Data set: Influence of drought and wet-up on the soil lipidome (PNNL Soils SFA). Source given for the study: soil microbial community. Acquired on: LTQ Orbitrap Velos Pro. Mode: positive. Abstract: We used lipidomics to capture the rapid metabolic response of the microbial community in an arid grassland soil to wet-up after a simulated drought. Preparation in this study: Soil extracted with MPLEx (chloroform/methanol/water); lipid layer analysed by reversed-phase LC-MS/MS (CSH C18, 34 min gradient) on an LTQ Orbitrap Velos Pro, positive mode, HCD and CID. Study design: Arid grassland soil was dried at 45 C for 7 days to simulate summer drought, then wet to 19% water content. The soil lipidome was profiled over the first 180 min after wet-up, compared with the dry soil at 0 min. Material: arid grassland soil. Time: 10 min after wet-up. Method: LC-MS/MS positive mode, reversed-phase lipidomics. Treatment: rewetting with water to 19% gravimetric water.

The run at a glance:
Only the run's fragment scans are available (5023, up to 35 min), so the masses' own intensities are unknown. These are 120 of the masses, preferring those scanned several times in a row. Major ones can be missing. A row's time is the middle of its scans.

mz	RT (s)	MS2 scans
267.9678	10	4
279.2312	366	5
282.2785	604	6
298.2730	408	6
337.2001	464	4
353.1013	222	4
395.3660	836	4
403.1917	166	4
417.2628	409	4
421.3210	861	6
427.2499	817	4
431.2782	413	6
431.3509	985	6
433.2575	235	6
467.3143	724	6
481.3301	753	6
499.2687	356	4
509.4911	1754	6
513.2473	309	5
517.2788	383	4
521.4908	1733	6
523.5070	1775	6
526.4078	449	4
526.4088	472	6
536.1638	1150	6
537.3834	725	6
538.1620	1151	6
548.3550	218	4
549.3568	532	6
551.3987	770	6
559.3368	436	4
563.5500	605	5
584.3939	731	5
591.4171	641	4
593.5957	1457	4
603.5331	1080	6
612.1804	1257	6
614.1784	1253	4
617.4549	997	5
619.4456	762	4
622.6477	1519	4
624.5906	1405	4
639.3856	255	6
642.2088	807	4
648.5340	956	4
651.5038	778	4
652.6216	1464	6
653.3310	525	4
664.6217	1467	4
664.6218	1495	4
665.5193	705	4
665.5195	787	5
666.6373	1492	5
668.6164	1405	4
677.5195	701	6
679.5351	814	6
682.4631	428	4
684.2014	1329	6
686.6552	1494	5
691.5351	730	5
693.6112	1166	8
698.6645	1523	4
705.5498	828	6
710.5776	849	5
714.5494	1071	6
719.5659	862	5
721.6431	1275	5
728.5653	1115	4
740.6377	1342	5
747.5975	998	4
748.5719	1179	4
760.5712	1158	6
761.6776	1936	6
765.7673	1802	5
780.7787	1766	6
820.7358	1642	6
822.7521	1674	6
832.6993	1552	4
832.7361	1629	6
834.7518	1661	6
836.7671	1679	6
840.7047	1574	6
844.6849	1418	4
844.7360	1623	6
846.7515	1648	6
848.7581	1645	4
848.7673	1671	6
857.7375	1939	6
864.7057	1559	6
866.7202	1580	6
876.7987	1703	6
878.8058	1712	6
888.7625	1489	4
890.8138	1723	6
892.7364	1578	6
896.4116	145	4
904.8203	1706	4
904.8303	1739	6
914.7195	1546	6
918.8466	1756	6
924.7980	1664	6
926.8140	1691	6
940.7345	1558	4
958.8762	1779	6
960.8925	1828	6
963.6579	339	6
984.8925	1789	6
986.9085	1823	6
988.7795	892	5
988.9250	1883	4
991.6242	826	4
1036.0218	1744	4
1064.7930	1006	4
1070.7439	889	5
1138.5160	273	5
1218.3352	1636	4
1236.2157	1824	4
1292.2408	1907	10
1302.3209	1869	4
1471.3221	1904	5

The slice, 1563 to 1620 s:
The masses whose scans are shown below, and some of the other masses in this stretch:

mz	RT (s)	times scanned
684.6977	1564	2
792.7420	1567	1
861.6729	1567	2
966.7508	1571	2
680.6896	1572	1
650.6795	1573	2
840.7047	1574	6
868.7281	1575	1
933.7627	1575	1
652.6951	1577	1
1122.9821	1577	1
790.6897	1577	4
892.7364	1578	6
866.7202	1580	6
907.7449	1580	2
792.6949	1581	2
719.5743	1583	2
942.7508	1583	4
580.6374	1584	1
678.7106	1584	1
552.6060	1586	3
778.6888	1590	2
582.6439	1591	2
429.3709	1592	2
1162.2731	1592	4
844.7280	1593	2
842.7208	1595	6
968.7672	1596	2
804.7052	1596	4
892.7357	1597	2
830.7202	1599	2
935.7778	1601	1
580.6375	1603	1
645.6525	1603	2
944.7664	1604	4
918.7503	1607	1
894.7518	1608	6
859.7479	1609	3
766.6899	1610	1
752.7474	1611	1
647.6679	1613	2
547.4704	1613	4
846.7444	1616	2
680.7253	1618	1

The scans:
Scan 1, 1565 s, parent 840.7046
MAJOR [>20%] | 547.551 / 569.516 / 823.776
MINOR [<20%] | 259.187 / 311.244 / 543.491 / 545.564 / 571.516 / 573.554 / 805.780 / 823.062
Tentative composition C53H94NO6+. This scan alone may not settle the call.

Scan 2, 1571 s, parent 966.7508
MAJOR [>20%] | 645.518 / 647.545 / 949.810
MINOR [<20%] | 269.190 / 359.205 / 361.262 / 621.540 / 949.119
Tentative composition C63H100NO6+. This scan alone may not settle the call.

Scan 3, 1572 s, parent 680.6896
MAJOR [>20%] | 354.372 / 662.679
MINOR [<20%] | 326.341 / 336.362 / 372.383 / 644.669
Likely the lipid Cer 44:0;O2 (C44H89NO3, [M+H]+). Estimated probability 0.87.
Fragment ions: m/z 662.679 C44H88NO2+ (loss of H2O) | m/z 644.669 C44H86NO+ (loss of 2 H2O) | m/z 372.383 C23H50NO2+ | m/z 354.372 C23H48NO+ | m/z 336.362 C23H46N+ | m/z 326.341 C21H44NO+

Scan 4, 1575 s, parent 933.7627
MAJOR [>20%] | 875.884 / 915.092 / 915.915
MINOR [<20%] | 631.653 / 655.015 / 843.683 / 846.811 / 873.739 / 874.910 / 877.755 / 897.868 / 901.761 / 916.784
Tentative composition C59H101N2O6+. Another ion of the same compound would help confirm this.

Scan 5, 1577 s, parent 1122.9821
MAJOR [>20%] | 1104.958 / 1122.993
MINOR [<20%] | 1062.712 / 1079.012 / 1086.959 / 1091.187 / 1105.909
Tentative composition C68H132NO10+.

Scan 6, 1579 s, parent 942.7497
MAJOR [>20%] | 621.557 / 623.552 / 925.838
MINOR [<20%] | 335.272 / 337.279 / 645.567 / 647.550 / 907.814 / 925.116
Tentative composition C61H100NO6+.
Fragment ions: m/z 623.552 C46H71+ | m/z 621.557 C43H73O2+ | m/z 335.272 C25H35+

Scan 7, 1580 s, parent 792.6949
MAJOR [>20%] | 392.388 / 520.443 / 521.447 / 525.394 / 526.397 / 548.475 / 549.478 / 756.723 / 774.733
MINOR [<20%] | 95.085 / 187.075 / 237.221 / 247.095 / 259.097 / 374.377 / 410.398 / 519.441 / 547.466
Tentative composition C49H92NO6+. The selected precursor is its M+2 isotope peak.

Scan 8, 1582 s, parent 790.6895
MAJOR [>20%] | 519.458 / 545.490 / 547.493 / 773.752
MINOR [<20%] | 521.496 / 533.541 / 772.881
Tentative composition C49H92NO6+.

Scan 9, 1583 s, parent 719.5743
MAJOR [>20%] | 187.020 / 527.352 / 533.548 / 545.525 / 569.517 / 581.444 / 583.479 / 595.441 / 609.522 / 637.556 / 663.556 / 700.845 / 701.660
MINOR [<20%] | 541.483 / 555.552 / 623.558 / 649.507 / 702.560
Composition C51H75O2+; not identified further. This scan alone may not settle the call. Much of the strong signal is not assigned to this ion.

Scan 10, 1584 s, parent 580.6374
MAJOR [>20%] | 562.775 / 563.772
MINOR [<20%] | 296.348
Likely inorganic or metal-containing ion. This scan alone may not settle the call. Estimated probability 0.78.

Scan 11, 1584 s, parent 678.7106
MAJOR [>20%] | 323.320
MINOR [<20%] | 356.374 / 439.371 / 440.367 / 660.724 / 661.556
Tentative composition C45H92NO2+. This scan alone may not settle the call.

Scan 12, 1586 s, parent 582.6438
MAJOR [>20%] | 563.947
Likely inorganic or metal-containing ion. This scan alone may not settle the call. Estimated probability 0.78.

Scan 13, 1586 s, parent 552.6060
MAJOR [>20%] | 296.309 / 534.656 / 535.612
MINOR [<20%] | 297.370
Tentative composition C37H78NO+. This scan alone may not settle the call.

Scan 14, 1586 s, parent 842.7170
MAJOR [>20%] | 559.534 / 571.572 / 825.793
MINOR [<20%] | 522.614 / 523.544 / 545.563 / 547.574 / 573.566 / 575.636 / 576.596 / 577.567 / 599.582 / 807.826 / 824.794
Tentative composition C53H96NO6+. This scan alone may not settle the call.

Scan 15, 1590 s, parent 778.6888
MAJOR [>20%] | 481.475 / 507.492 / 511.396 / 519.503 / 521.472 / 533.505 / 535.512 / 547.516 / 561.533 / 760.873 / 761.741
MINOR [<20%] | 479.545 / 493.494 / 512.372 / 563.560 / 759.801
Tentative composition C48H92NO6+. This scan alone may not settle the call.

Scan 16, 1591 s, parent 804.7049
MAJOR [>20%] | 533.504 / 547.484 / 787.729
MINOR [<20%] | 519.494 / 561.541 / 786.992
Tentative composition C50H94NO6+.

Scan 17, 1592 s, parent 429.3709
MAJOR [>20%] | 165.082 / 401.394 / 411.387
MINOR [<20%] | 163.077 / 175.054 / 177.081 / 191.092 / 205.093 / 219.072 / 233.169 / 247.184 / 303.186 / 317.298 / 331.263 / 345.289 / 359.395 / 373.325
Composition C29H49O2+; not identified further. This scan alone may not settle the call. Much of the strong signal is not assigned to this ion.

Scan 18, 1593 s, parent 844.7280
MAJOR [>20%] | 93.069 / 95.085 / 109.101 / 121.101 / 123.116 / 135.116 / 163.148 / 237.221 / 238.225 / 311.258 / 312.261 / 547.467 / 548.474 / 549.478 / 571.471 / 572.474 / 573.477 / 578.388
Tentative composition C53H96NO6+. The selected precursor is its M+2 isotope peak.

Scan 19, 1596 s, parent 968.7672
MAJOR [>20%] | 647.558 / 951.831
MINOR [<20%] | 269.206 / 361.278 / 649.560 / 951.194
Ion C63H102NO6+, likely [M+NH4]+ of C63H98O6; structure open. Estimated probability 0.79. Likely class: Glycerolipids.
Fragment ions: m/z 647.558 C41H75O5+

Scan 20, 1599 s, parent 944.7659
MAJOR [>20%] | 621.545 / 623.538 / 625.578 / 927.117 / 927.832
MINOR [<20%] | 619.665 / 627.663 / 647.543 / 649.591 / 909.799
Tentative composition C61H102NO6+. Estimated probability 0.84. Likely class: Glycerolipids.
Fragment ions: m/z 649.591 C45H77O2+ | m/z 625.578 C42H75NO2+• | m/z 623.538 C42H71O3+ | m/z 621.545 C39H73O5+

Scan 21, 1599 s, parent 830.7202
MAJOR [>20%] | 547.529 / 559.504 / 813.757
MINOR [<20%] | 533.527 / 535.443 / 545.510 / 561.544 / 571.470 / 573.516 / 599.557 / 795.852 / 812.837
Tentative composition C52H96NO6+.

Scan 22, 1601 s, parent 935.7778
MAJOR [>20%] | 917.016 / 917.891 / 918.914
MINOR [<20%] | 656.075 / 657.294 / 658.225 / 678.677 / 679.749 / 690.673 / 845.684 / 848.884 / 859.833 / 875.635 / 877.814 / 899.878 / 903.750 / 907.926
Tentative composition C59H103N2O6+. Another ion of the same compound would help confirm this.

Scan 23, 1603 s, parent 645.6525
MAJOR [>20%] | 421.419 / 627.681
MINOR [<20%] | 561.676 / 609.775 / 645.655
Composition C44H85O2+; not identified further. This scan alone may not settle the call. Much of the strong signal is not assigned to this ion.

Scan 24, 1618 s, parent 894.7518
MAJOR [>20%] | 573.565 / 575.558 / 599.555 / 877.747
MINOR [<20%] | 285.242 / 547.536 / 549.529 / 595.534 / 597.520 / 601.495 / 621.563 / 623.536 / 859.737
Tentative composition C57H100NO6+.

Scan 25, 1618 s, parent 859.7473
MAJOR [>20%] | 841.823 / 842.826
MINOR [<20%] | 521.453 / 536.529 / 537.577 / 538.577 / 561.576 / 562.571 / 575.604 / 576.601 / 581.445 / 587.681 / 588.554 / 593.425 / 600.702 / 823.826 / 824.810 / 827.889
Tentative composition C53H99N2O6+. Another ion of the same compound would help confirm this.

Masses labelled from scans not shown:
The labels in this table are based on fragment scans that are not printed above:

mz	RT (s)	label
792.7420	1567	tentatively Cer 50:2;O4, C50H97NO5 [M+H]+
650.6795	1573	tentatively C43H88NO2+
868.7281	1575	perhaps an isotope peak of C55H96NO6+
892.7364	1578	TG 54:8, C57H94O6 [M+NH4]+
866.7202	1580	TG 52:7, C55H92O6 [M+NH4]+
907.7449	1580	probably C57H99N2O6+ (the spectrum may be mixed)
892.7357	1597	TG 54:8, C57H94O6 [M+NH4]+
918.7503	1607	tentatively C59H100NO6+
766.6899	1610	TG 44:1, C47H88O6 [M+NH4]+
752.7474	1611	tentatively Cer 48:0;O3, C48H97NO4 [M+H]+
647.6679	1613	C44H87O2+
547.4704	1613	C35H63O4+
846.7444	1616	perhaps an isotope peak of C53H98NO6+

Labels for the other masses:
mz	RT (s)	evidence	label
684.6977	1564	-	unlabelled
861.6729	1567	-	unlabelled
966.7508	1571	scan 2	tentatively C63H100NO6+
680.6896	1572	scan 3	likely Cer 44:0;O2, C44H89NO3 [M+H]+
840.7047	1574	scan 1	tentatively C53H94NO6+
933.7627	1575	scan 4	tentatively C59H101N2O6+
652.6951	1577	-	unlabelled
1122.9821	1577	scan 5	tentatively C68H132NO10+
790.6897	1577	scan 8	tentatively C49H92NO6+
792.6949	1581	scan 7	perhaps an isotope peak of C49H92NO6+
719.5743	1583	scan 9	probably C51H75O2+ (the spectrum may be mixed)
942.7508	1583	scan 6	tentatively C61H100NO6+
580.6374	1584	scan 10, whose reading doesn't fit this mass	unlabelled
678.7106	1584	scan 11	tentatively C45H92NO2+
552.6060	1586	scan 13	tentatively C37H78NO+
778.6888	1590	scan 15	tentatively C48H92NO6+
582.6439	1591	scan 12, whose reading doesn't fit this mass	unlabelled
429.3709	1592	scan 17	probably C29H49O2+ (the spectrum may be mixed)
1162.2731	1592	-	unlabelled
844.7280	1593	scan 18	perhaps an isotope peak of C53H96NO6+
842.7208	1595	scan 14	tentatively C53H96NO6+
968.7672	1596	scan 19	probably C63H98O6 [M+NH4]+
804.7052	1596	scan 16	tentatively C50H94NO6+
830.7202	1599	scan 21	tentatively C52H96NO6+
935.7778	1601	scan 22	tentatively C59H103N2O6+
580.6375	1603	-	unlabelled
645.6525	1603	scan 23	probably C44H85O2+ (the spectrum may be mixed)
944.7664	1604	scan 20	tentatively C61H102NO6+
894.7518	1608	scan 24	tentatively C57H100NO6+
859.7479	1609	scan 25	tentatively C53H99N2O6+
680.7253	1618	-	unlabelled